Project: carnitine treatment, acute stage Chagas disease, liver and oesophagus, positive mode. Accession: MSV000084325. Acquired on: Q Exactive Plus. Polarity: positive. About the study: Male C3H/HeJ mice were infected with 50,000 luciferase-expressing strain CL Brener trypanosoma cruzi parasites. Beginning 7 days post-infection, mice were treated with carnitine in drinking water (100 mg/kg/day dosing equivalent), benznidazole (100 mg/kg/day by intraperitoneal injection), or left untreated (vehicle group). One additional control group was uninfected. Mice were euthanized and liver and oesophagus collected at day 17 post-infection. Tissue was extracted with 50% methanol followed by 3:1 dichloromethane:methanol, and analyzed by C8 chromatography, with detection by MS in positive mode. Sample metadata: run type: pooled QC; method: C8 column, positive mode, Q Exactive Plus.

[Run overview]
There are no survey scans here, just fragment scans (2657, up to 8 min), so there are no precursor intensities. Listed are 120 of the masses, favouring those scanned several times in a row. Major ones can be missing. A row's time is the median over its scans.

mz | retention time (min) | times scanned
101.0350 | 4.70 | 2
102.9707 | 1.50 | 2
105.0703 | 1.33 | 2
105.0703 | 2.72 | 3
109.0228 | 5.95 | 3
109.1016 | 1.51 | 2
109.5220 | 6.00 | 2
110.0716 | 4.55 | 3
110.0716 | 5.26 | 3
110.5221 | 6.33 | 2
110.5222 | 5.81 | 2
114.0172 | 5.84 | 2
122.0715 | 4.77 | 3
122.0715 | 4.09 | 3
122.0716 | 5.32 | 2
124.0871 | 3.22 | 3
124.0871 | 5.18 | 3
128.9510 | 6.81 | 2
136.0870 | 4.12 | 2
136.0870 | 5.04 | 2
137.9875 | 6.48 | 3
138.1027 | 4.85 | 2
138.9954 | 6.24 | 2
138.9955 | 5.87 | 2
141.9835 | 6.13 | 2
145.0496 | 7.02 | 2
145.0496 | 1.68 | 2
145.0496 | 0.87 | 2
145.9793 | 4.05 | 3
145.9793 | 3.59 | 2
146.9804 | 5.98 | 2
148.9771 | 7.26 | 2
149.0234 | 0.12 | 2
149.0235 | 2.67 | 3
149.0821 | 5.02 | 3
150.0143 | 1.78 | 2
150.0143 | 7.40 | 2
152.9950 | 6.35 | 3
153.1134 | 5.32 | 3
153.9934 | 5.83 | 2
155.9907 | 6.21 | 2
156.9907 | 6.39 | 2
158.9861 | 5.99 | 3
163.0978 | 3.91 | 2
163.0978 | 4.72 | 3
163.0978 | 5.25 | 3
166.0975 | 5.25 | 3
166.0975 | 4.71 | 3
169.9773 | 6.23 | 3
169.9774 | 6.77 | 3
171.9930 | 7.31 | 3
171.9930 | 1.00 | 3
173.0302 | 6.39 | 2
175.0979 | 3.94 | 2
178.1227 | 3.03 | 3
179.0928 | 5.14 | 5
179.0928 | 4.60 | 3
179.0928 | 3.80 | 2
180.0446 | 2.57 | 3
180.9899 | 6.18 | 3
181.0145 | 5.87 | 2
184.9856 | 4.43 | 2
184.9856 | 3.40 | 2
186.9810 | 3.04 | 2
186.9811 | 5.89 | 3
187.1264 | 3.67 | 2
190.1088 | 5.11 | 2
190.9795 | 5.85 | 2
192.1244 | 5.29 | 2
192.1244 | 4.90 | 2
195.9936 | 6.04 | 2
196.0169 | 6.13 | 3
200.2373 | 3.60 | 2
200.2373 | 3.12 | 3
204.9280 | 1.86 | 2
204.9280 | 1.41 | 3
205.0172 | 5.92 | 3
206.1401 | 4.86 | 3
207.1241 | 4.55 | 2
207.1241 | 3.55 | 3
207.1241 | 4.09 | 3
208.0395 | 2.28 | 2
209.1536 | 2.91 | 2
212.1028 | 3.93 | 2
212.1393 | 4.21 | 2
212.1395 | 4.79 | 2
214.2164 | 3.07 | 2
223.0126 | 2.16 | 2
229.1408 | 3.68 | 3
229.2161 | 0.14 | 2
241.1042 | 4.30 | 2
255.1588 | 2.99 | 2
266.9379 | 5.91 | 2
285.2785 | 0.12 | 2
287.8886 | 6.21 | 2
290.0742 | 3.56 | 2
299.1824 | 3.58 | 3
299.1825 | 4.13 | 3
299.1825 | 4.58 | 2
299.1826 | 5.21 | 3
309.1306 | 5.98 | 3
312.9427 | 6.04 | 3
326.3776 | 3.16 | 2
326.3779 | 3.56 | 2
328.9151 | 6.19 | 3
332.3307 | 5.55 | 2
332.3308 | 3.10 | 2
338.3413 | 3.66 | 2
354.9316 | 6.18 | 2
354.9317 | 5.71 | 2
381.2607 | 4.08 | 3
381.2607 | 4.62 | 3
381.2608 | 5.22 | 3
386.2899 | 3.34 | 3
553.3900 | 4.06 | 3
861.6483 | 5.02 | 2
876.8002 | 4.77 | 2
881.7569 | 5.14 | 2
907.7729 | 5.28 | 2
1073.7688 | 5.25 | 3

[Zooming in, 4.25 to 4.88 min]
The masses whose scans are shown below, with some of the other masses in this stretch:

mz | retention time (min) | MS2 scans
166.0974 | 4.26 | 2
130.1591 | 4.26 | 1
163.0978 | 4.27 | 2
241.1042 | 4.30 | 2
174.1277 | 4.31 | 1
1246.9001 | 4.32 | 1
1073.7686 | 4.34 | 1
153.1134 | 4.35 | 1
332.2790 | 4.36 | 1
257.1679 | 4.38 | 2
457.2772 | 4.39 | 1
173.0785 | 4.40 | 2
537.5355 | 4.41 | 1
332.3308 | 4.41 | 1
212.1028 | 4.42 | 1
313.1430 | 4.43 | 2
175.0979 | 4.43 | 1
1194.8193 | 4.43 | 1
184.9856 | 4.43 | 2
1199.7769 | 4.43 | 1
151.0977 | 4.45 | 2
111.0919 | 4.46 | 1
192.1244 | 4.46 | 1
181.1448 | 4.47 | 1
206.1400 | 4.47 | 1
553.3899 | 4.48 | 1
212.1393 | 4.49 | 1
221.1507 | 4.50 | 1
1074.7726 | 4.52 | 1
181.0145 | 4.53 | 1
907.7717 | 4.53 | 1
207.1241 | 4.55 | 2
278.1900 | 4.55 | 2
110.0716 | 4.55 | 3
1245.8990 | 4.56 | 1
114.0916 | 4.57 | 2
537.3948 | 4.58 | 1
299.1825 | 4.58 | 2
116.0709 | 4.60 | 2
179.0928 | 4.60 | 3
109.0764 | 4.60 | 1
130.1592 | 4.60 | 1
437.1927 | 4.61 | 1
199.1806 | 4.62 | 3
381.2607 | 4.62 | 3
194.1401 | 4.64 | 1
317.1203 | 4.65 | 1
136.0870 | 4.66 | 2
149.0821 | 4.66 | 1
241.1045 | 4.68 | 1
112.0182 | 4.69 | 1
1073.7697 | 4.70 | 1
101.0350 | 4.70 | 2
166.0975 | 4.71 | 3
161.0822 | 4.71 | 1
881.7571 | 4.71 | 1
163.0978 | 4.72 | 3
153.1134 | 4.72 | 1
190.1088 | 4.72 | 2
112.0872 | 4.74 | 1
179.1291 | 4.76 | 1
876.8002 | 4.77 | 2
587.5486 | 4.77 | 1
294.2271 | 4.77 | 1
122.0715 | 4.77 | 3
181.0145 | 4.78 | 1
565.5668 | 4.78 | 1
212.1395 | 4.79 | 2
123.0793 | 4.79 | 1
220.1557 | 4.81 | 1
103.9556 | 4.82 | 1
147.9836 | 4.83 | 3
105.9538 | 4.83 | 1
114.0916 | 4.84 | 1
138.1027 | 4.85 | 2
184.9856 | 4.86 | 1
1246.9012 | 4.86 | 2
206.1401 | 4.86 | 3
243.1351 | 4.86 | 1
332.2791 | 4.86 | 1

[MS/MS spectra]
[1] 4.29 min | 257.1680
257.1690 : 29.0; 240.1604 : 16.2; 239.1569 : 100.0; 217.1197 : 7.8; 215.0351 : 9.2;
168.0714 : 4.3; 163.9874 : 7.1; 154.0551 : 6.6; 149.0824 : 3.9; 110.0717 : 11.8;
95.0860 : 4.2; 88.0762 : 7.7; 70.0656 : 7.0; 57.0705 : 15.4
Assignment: Mass differences fit H2O to 239.1569. Formula candidates: C13H25N2OS+ 0.79. If right, neutral C13H24N2OS, [M+H]+. If C13H25N2OS+: fragment formulas: 239.1569 C13H23N2S+, 95.0860 C7H11+, 88.0762 C4H10NO+, 70.0656 C4H8N+, 57.0705 C4H9+. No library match.

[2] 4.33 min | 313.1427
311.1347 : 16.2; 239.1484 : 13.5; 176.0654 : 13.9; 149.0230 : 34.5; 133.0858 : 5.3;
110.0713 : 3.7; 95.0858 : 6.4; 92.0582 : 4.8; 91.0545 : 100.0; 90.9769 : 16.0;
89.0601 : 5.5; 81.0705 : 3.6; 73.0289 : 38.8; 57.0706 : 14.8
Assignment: Likely Benzyl butyl phthalate, CCCCOC(=O)c1ccccc1C(=O)OCc1ccccc1 or a close isomer (C19H20O4, [M+H]+). Class: Benzene and substituted derivatives.
Annotated peaks:
- 149.0230 C8H5O3+
- 95.0858 C7H11+
- 91.0545 C7H7+
- 73.0289 C3H5O2+
- 57.0706 C4H9+

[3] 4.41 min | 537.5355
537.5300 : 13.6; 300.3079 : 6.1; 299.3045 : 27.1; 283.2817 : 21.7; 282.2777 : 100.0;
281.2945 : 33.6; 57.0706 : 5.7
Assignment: The ion is C34H69N2O2+. This ion alone may not settle the call.

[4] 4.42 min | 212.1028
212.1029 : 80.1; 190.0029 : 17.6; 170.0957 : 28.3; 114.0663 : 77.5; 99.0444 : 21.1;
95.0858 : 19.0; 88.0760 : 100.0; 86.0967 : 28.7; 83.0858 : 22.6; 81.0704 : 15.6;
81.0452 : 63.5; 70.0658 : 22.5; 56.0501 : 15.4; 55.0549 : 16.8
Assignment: The ion is C9H14N3O3+.
Annotated peaks:
- 212.1029 C9H14N3O3+ (precursor)
- 114.0663 C4H8N3O+ (C5H6O2 lost)
- 99.0444 C5H7O2+
- 95.0858 C7H11+
- 88.0760 C4H10NO+
- 86.0967 C5H12N+
- 83.0858 C6H11+
- 81.0704 C6H9+
- 81.0452 C4H5N2+
- 70.0658 C4H8N+
- 56.0501 C3H6N+
- 55.0549 C4H7+

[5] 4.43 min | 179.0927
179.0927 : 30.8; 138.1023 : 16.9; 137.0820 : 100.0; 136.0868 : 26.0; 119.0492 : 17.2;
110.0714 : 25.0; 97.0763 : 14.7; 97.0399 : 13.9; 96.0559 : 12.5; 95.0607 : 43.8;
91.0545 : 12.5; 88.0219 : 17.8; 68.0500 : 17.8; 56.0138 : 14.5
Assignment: The ion is C8H11N4O+.
Annotated peaks:
- 179.0927 C8H11N4O+ (precursor)
- 137.0820 C6H9N4+ (C2H2O lost)
- 136.0868 C7H10N3+ (HNCO lost)
- 110.0714 C5H8N3+ (C3H3NO lost)
- 97.0763 C5H9N2+ (C3H2N2O lost)
- 97.0399 C4H5N2O+ (C4H6N2 lost)
- 96.0559 C4H6N3+ (C4H5NO lost)
- 95.0607 C5H7N2+ (C3H4N2O lost)
- 68.0500 C4H6N+
- 56.0138 C2H2NO+

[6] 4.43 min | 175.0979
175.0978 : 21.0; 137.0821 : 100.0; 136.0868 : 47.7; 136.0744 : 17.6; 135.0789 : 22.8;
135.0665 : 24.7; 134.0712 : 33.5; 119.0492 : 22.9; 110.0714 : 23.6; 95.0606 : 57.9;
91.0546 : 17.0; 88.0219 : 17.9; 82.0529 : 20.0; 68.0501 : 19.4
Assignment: Best ion formula, uncertain: C9H11N4+.
Annotated peaks:
- 175.0978 C9H11N4+ (precursor)
- 137.0821 C6H9N4+ (C3H2 lost)
- 136.0868 C7H10N3+ (C2HN lost)
- 136.0744 C6H8N4+•
- 135.0789 C7H9N3+•
- 135.0665 C6H7N4+ (C3H4 lost)
- 134.0712 C7H8N3+ (C2H3N lost)
- 110.0714 C5H8N3+ (C4H3N lost)
- 95.0606 C5H7N2+ (C4H4N2 lost)
- 91.0546 C7H7+ (C2H4N4 lost)
- 68.0501 C4H6N+

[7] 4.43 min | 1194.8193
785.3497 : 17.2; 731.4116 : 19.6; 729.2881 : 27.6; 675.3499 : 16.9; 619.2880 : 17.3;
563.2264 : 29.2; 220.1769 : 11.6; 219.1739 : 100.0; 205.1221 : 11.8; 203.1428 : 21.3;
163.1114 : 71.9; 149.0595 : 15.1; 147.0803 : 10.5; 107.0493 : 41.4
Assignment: [M+NH4]+ of C73H108O12, probably Antioxidant 1010, CC(C)(C)c1cc(CCC(=O)OCC(COC(=O)CCc2cc(C(C)(C)C)c(O)c(C(C)(C)C)c2)(COC(=O)CCc2cc(C(C)(C)C)c(O)c(C(C)(C)C)c2)COC(=O)CCc2cc(C(C)(C)C)c(O)c(C(C)(C)C)c2)cc(C(C)(C)C)c1O.
Annotated peaks:
- 729.2881 C41H45O12+
- 219.1739 C15H23O+
- 205.1221 C13H17O2+
- 203.1428 C14H19O+
- 163.1114 C11H15O+
- 149.0595 C9H9O2+
- 147.0803 C10H11O+
- 107.0493 C7H7O+ hydroxybenzyl
Structure candidates for C73H108O12 [M+NH4]+, most likely first:
- Antioxidant 1010, CC(C)(C)c1cc(CCC(=O)OCC(COC(=O)CCc2cc(C(C)(C)C)c(O)c(C(C)(C)C)c2)(COC(=O)CCc2cc(C(C)(C)C)c(O)c(C(C)(C)C)c2)COC(=O)CCc2cc(C(C)(C)C)c(O)c(C(C)(C)C)c2)cc(C(C)(C)C)c1O: 83%
- something else: 17%

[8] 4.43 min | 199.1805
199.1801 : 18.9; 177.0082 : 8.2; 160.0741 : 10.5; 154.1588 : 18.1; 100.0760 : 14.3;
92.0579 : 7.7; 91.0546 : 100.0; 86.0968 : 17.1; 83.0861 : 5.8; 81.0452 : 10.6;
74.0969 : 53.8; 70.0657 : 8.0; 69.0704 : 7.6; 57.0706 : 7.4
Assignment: Best ion formula, uncertain: C11H23N2O+. This spectrum alone may not be enough to confirm it.
Annotated peaks:
- 199.1801 C11H23N2O+ (precursor)
- 154.1588 C10H20N+ (CH3NO lost)
- 100.0760 C5H10NO+ (C6H13N lost)
- 91.0546 C7H7+
- 86.0968 C5H12N+
- 83.0861 C6H11+
- 81.0452 C4H5N2+
- 74.0969 C4H12N+
- 70.0657 C4H8N+
- 69.0704 C5H9+
- 57.0706 C4H9+

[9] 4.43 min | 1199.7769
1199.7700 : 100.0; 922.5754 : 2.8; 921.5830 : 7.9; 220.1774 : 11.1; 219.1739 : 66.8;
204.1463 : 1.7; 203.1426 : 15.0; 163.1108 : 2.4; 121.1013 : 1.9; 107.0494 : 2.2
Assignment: Appears at about the same time as scan 7, and the two masses fit one molecule, C73H108O12, as [M+NH4]+ there and [M+Na]+ here. Antioxidant 1010, CC(C)(C)c1cc(CCC(=O)OCC(COC(=O)CCc2cc(C(C)(C)C)c(O)c(C(C)(C)C)c2)(COC(=O)CCc2cc(C(C)(C)C)c(O)c(C(C)(C)C)c2)COC(=O)CCc2cc(C(C)(C)C)c(O)c(C(C)(C)C)c2)cc(C(C)(C)C)c1O; C73H108O12, [M+Na]+. No standard was run.
Annotated peaks:
- 1199.7700 C73H108NaO12+ (precursor)
- 921.5830 C56H82NaO9+
- 219.1739 C15H23O+
- 203.1426 C14H19O+
Structure candidates for C73H108O12 [M+Na]+, most likely first:
- Antioxidant 1010, CC(C)(C)c1cc(CCC(=O)OCC(COC(=O)CCc2cc(C(C)(C)C)c(O)c(C(C)(C)C)c2)(COC(=O)CCc2cc(C(C)(C)C)c(O)c(C(C)(C)C)c2)COC(=O)CCc2cc(C(C)(C)C)c(O)c(C(C)(C)C)c2)cc(C(C)(C)C)c1O: 94%
- something else: 6%

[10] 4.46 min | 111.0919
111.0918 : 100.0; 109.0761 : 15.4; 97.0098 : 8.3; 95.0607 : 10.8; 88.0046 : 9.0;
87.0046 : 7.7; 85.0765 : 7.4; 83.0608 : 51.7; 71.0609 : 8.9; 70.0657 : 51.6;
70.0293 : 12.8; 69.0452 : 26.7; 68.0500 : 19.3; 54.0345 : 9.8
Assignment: The ion is C6H11N2+.
Annotated peaks:
- 111.0918 C6H11N2+ (precursor)
- 95.0607 C5H7N2+ (CH4 lost)
- 85.0765 C4H9N2+ (C2H2 lost)
- 83.0608 C4H7N2+ (C2H4 lost)
- 71.0609 C3H7N2+ (C3H4 lost)
- 70.0657 C4H8N+ (C2H3N lost)
- 69.0452 C3H5N2+ (C3H6 lost)
- 68.0500 C4H6N+ (C2H5N lost)
- 54.0345 C3H4N+ (C3H7N lost)

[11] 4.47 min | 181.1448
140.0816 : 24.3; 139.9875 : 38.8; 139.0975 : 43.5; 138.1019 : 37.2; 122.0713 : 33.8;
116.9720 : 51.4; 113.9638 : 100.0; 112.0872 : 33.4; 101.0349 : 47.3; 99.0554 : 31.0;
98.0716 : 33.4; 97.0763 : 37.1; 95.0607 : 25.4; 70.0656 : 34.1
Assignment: Best ion formula, uncertain: C9H17N4+. This spectrum alone may not be enough to confirm it.
Annotated peaks:
- 139.0975 C6H11N4+ (C3H6 lost)
- 138.1019 C7H12N3+ (C2H5N lost)
- 122.0713 C6H8N3+ (C3H9N lost)
- 112.0872 C5H10N3+ (C4H7N lost)
- 98.0716 C4H8N3+ (C5H9N lost)
- 97.0763 C5H9N2+ (C4H8N2 lost)
- 95.0607 C5H7N2+ (C4H10N2 lost)
- 70.0656 C4H8N+

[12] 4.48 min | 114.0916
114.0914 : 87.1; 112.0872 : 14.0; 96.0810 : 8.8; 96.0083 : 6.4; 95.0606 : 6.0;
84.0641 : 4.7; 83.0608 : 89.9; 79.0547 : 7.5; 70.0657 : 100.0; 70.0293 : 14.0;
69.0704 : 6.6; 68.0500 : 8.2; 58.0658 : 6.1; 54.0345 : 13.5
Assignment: Likely formula C6H11NO ([M+H]+, ion C6H12NO+).
Annotated peaks:
- 114.0914 C6H12NO+ (precursor)
- 96.0810 C6H10N+ (H2O lost)
- 79.0547 C6H7+ (H2O + NH3 lost)
- 70.0657 C4H8N+ (C2H4O lost)
- 70.0293 C3H4NO+ (C3H8 lost)
- 69.0704 C5H9+ (CH3NO lost)
- 68.0500 C4H6N+ (C2H6O lost)
- 58.0658 C3H8N+ (C3H4O lost)
- 54.0345 C3H4N+ (C3H8O lost)
Structure candidates for C6H11NO [M+H]+, most likely first:
- Caprolactam, OC1=NCCCCC1: 7%
- 3-iminohexan-2-one, CCCC(=N)C(C)=O: 4%
- something else: 89%

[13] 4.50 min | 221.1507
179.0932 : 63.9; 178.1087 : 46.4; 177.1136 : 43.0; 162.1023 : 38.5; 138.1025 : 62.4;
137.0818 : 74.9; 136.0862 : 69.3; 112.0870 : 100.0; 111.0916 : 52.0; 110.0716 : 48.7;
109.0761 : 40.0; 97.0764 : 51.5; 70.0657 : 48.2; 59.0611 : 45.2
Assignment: The ion is C10H17N6+. This ion alone may not settle the call.
Annotated peaks:
- 178.1087 C8H12N5+ (C2H5N lost)
- 162.1023 C9H12N3+ (CH5N3 lost)
- 138.1025 C7H12N3+ (C3H5N3 lost)
- 137.0818 C6H9N4+ (C4H8N2 lost)
- 136.0862 C7H10N3+ (C3H7N3 lost)
- 112.0870 C5H10N3+
- 111.0916 C6H11N2+
- 110.0716 C5H8N3+
- 109.0761 C6H9N2+
- 97.0764 C5H9N2+
- 70.0657 C4H8N+
- 59.0611 C2H7N2+

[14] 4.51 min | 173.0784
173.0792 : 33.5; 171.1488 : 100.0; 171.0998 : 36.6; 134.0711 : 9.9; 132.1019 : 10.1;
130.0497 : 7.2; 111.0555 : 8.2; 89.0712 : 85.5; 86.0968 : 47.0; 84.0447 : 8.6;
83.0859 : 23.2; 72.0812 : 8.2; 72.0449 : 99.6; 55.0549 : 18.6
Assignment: Fragments with one fitting formula: 134.0711 C7H8N3+, 130.0497 C5H8NO3+, 111.0555 C5H7N2O+. No confident formula. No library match.

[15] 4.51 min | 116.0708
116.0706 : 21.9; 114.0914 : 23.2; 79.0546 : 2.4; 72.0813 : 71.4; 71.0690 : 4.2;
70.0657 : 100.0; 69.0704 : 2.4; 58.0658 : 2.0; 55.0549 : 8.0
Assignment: [M+H]+ of C5H9NO2; best candidate, uncertain: Proline, O=C(O)C1CCCN1. Class: Carboxylic acids and derivatives.
Annotated peaks:
- 116.0706 C5H10NO2+ (precursor)
- 72.0813 C4H10N+ (CO2 lost)
- 70.0657 C4H8N+ (CH2O2 lost)
- 55.0549 C4H7+ (CH3NO2 lost)
Structure candidates for C5H9NO2 [M+H]+, most likely first:
- Proline, O=C(O)C1CCCN1: 67%
- 2-imino-3-methylbutanoic acid, CC(C)C(=N)C(=O)O: 4%
- 2-(prop-1-enylamino)acetic acid, CC=CNCC(=O)O: 3%
- something else: 26%

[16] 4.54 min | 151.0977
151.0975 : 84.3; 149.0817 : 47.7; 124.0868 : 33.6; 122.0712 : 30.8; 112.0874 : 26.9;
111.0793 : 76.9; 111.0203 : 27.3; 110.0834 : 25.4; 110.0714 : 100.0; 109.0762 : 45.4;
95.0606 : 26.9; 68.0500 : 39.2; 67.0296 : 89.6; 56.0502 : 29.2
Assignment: The ion is C7H11N4+.
Annotated peaks:
- 151.0975 C7H11N4+ (precursor)
- 124.0868 C6H10N3+ (HCN lost)
- 122.0712 C6H8N3+ (CH3N lost)
- 112.0874 C5H10N3+ (C2HN lost)
- 110.0714 C5H8N3+ (C2H3N lost)
- 109.0762 C6H9N2+ (CH2N2 lost)
- 95.0606 C5H7N2+ (C2H4N2 lost)
- 68.0500 C4H6N+ (C3H5N3 lost)
- 67.0296 C3H3N2+ (C4H8N2 lost)
- 56.0502 C3H6N+ (C4H5N3 lost)

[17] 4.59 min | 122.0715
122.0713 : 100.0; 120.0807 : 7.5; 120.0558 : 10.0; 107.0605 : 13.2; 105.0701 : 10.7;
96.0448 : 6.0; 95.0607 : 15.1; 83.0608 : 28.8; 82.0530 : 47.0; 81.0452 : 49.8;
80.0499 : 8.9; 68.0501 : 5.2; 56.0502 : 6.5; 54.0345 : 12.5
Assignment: The ion is C6H8N3+.
Annotated peaks:
- 122.0713 C6H8N3+ (precursor)
- 95.0607 C5H7N2+ (HCN lost)
- 83.0608 C4H7N2+ (C2HN lost)
- 81.0452 C4H5N2+ (C2H3N lost)
- 80.0499 C5H6N+ (CH2N2 lost)
- 68.0501 C4H6N+ (C2H2N2 lost)
- 56.0502 C3H6N+ (C3H2N2 lost)
- 54.0345 C3H4N+ (C3H4N2 lost)

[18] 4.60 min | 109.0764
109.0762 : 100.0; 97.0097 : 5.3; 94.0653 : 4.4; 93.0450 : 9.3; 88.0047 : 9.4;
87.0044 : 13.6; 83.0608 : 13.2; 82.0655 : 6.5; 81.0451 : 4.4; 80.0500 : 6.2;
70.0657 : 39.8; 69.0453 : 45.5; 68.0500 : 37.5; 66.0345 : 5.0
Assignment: The ion is C6H9N2+.
Annotated peaks:
- 109.0762 C6H9N2+ (precursor)
- 93.0450 C5H5N2+ (CH4 lost)
- 83.0608 C4H7N2+ (C2H2 lost)
- 82.0655 C5H8N+ (HCN lost)
- 81.0451 C4H5N2+ (C2H4 lost)
- 80.0500 C5H6N+ (CH3N lost)
- 70.0657 C4H8N+ (C2HN lost)
- 69.0453 C3H5N2+ (C3H4 lost)
- 68.0500 C4H6N+ (C2H3N lost)
- 66.0345 C4H4N+ (C2H5N lost)

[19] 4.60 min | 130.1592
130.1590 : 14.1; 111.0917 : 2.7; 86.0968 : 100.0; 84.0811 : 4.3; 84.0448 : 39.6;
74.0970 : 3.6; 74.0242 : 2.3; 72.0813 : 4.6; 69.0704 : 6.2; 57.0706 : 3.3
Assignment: The ion is C8H20N+. Class: Organonitrogen compounds.
Annotated peaks:
- 130.1590 C8H20N+ (precursor)
- 86.0968 C5H12N+ (C3H8 lost)
- 72.0813 C4H10N+ (C4H10 lost)
- 69.0704 C5H9+

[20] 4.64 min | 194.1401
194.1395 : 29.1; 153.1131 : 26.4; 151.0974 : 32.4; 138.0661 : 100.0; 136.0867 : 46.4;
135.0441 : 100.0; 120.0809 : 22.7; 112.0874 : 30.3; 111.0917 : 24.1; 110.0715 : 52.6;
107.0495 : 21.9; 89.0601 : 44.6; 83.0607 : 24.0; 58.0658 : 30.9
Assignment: Best ion formula, uncertain: C9H16N5+.
Annotated peaks:
- 194.1395 C9H16N5+ (precursor)
- 153.1131 C7H13N4+ (C2H3N lost)
- 151.0974 C7H11N4+ (C2H5N lost)
- 136.0867 C7H10N3+ (C2H6N2 lost)
- 112.0874 C5H10N3+ (C4H6N2 lost)
- 111.0917 C6H11N2+ (C3H5N3 lost)
- 110.0715 C5H8N3+ (C4H8N2 lost)
- 83.0607 C4H7N2+
- 58.0658 C3H8N+

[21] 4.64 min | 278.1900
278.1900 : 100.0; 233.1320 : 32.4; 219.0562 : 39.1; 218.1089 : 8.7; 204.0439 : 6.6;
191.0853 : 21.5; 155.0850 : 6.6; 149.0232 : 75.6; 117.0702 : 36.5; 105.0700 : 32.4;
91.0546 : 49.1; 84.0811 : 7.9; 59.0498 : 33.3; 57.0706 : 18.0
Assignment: The ion is C20H24N+. Class: Dibenzocycloheptenes.
Annotated peaks:
- 278.1900 C20H24N+ (precursor)
- 233.1320 C18H17+ (C2H7N lost)
- 218.1089 C17H14+•
- 191.0853 C15H11+ (C5H13N lost)
- 155.0850 C12H11+
- 117.0702 C9H9+
- 105.0700 C8H9+
- 91.0546 C7H7+
- 84.0811 C5H10N+
- 57.0706 C4H9+

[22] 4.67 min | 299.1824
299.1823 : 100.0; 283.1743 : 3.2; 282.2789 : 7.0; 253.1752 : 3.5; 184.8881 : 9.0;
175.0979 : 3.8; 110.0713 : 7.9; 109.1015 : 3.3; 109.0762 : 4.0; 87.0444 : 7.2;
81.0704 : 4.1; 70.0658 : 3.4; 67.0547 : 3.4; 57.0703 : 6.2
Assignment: Fragments with one fitting formula: 110.0713 C5H8N3+, 109.1015 C8H13+, 87.0444 C4H7O2+, 81.0704 C6H9+, 70.0658 C4H8N+, 67.0547 C5H7+, 57.0703 C4H9+. Often a marker: 110.0713 (histidine immonium), 70.0658 (proline immonium); isomers are possible. No confident formula. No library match.

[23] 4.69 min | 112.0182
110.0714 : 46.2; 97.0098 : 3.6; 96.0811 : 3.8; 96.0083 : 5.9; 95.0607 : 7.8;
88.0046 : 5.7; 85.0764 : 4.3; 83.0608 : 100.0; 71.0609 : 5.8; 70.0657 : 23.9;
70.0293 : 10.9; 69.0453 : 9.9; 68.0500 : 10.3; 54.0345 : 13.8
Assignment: No confident formula. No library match.

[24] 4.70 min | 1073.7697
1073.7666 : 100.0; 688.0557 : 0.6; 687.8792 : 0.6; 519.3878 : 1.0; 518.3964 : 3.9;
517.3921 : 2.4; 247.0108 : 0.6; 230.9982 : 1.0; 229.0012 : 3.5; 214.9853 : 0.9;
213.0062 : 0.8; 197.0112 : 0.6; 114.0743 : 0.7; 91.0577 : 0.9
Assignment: Likely siloxane background ion. This scan alone may not settle the call.

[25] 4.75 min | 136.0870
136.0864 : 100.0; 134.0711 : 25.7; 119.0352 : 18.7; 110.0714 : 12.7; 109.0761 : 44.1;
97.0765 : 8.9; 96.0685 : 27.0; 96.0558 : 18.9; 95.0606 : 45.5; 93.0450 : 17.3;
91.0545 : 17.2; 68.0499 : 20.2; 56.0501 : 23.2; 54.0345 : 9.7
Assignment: The ion is C7H10N3+.
Annotated peaks:
- 136.0864 C7H10N3+ (precursor)
- 110.0714 C5H8N3+ (C2H2 lost)
- 109.0761 C6H9N2+ (HCN lost)
- 97.0765 C5H9N2+ (C2HN lost)
- 96.0558 C4H6N3+ (C3H4 lost)
- 95.0606 C5H7N2+ (C2H3N lost)
- 93.0450 C5H5N2+ (C2H5N lost)
- 68.0499 C4H6N+ (C3H4N2 lost)
- 56.0501 C3H6N+ (C4H4N2 lost)
- 54.0345 C3H4N+ (C4H6N2 lost)

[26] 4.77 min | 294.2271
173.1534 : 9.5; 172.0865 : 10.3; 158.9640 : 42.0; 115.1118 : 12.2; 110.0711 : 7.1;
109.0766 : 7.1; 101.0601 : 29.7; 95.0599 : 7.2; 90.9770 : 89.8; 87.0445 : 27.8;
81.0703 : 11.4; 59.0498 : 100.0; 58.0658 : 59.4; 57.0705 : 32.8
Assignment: Best ion formula, uncertain: C14H32NO5+. This scan alone may not settle the call.
Annotated peaks:
- 173.1534 C10H21O2+
- 115.1118 C7H15O+
- 101.0601 C5H9O2+
- 87.0445 C4H7O2+
- 81.0703 C6H9+
- 59.0498 C3H7O+
- 57.0705 C4H9+

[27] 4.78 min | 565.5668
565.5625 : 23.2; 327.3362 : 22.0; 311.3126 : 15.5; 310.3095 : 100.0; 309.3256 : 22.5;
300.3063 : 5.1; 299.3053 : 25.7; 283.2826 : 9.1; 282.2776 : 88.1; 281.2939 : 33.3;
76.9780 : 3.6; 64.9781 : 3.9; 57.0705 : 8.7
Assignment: Best ion formula, uncertain: C36H73N2O2+. This ion alone may not settle the call.
Annotated peaks:
- 565.5625 C36H73N2O2+ (precursor)
- 327.3362 C20H43N2O+
- 310.3095 C20H40NO+
- 309.3256 C20H41N2+
- 299.3053 C18H39N2O+
- 57.0705 C4H9+

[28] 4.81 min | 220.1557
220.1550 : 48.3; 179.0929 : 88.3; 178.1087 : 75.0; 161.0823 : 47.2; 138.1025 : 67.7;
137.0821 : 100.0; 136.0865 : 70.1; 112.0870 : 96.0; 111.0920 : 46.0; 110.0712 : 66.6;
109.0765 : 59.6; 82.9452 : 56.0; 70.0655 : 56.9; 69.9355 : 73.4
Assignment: Best ion formula, uncertain: C11H18N5+.
Annotated peaks:
- 220.1550 C11H18N5+ (precursor)
- 178.1087 C8H12N5+ (C3H6 lost)
- 161.0823 C8H9N4+ (C3H9N lost)
- 138.1025 C7H12N3+ (C4H6N2 lost)
- 137.0821 C6H9N4+ (C5H9N lost)
- 136.0865 C7H10N3+ (C4H8N2 lost)
- 112.0870 C5H10N3+
- 111.0920 C6H11N2+
- 110.0712 C5H8N3+
- 109.0765 C6H9N2+
- 70.0655 C4H8N+

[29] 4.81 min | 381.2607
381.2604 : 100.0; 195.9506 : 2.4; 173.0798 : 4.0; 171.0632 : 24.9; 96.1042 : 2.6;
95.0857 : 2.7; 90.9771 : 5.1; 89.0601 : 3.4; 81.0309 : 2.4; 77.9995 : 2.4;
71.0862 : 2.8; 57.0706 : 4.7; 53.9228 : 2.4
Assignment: Best ion formula, uncertain: C20H38NaO5+.
Annotated peaks:
- 381.2604 C20H38NaO5+ (precursor)
- 171.0632 C6H12NaO4+
- 95.0857 C7H11+
- 81.0309 C3H6NaO+
- 71.0862 C5H11+
- 57.0706 C4H9+

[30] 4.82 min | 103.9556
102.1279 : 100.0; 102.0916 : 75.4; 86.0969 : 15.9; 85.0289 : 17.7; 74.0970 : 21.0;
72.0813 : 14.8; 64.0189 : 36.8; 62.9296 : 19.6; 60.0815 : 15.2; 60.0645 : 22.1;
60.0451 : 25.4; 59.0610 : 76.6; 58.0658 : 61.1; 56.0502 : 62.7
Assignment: No confident formula. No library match.

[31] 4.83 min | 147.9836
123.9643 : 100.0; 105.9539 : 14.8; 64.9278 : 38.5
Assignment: Likely inorganic or metal-containing ion.

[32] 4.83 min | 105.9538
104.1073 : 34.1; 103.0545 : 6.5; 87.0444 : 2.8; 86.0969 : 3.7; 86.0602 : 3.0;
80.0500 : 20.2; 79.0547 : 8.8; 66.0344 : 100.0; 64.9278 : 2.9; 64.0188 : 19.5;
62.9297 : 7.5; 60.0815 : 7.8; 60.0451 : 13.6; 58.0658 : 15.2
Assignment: No confident formula. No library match.

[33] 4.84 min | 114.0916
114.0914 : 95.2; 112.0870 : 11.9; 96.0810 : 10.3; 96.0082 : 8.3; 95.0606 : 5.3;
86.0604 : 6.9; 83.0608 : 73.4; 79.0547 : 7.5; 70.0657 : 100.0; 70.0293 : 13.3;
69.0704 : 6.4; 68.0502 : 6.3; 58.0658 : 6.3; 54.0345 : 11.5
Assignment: Likely formula C6H11NO ([M+H]+, ion C6H12NO+).
Annotated peaks:
- 114.0914 C6H12NO+ (precursor)
- 96.0810 C6H10N+ (H2O lost)
- 86.0604 C4H8NO+ (C2H4 lost)
- 79.0547 C6H7+ (H2O + NH3 lost)
- 70.0657 C4H8N+ (C2H4O lost)
- 70.0293 C3H4NO+ (C3H8 lost)
- 69.0704 C5H9+ (CH3NO lost)
- 68.0502 C4H6N+ (C2H6O lost)
- 58.0658 C3H8N+ (C3H4O lost)
- 54.0345 C3H4N+ (C3H8O lost)

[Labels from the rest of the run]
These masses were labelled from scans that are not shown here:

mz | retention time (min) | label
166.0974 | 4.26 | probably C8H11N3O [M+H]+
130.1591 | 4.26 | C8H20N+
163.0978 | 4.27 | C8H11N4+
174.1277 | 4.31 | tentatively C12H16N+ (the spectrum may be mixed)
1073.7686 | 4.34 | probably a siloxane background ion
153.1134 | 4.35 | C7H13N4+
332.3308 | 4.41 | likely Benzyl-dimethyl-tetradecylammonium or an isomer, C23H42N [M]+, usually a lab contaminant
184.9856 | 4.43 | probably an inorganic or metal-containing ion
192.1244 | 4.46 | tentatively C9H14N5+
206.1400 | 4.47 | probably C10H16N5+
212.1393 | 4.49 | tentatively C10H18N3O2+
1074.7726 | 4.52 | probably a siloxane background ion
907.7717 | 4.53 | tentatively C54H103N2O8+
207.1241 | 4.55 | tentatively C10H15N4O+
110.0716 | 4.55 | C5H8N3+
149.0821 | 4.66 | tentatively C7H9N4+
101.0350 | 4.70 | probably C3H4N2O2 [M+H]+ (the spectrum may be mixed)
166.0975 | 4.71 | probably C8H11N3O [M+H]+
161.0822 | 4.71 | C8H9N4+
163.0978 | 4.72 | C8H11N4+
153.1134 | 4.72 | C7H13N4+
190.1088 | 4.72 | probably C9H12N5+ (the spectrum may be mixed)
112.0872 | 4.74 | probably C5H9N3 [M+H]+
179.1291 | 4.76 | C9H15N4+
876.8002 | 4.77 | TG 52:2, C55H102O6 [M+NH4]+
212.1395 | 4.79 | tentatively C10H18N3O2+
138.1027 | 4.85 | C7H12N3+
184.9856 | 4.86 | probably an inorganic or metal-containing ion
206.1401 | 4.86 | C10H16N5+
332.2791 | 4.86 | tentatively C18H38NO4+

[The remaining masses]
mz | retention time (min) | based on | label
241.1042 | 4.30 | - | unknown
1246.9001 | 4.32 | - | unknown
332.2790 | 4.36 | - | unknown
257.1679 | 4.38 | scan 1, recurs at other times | unknown (perhaps background, or a peak's tail)
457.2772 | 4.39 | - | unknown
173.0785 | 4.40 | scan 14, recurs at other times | unknown (perhaps background, or a peak's tail)
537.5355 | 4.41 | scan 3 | probably C34H69N2O2+
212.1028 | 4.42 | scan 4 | C9H14N3O3+
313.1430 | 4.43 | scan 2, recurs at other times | likely Benzyl butyl phthalate or an isomer, C19H20O4 [M+H]+, usually a lab contaminant (perhaps background, or a peak's tail)
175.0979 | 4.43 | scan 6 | tentatively C9H11N4+
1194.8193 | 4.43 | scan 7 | likely Antioxidant 1010, C73H108O12 [M+NH4]+, usually a lab contaminant
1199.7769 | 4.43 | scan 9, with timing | probably [M+Na]+ of the molecule that gives 1194.8193 (likely Antioxidant 1010), usually a lab contaminant
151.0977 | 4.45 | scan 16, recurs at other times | C7H11N4+ (perhaps background, or a peak's tail)
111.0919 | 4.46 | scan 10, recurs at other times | C6H11N2+ (perhaps background, or a peak's tail)
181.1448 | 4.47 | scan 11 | tentatively C9H17N4+
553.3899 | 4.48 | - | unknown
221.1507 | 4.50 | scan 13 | probably C10H17N6+
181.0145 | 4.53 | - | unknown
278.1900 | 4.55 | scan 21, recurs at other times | C20H24N+ (perhaps background, or a peak's tail)
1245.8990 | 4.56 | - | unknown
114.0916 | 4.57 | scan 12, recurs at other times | probably C6H11NO [M+H]+ (perhaps background, or a peak's tail)
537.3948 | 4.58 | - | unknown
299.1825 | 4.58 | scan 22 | unknown
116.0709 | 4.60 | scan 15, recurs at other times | tentatively Proline, C5H9NO2 [M+H]+ (perhaps background, or a peak's tail)
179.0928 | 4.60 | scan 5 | C8H11N4O+
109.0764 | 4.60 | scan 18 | C6H9N2+
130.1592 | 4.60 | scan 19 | C8H20N+
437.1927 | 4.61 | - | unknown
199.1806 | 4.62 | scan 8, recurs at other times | tentatively C11H23N2O+ (perhaps background, or a peak's tail)
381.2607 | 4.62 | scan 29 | tentatively C20H38NaO5+
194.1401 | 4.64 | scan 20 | tentatively C9H16N5+
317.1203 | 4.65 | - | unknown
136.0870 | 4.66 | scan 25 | C7H10N3+
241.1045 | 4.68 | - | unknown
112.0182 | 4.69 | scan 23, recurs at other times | unknown (perhaps background, or a peak's tail)
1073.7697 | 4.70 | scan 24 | probably a siloxane background ion
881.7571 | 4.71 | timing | probably [M+Na]+ of the molecule that gives 876.8002 (TG 52:2)
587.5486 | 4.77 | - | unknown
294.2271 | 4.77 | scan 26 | tentatively C14H32NO5+
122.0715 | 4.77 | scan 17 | C6H8N3+
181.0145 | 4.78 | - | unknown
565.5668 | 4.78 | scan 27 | tentatively C36H73N2O2+
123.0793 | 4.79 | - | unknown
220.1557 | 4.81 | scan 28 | tentatively C11H18N5+
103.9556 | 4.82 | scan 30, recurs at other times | unknown (perhaps background, or a peak's tail)
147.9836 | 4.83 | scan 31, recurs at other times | probably an inorganic or metal-containing ion (perhaps background, or a peak's tail)
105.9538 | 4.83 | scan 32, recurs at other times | unknown (perhaps background, or a peak's tail)
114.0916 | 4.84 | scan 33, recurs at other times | probably C6H11NO [M+H]+ (perhaps background, or a peak's tail)
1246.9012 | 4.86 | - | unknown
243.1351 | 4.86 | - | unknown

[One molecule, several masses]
- At 4.43 min, 2 masses probably come from one molecule, likely Antioxidant 1010 (C73H108O12), usually a lab contaminant: 1194.8193 [M+NH4]+ and 1199.7769 [M+Na]+.
- At 4.77 min, 2 masses probably come from one molecule, TG 52:2 (C55H102O6): 876.8002 [M+NH4]+ and 881.7571 [M+Na]+.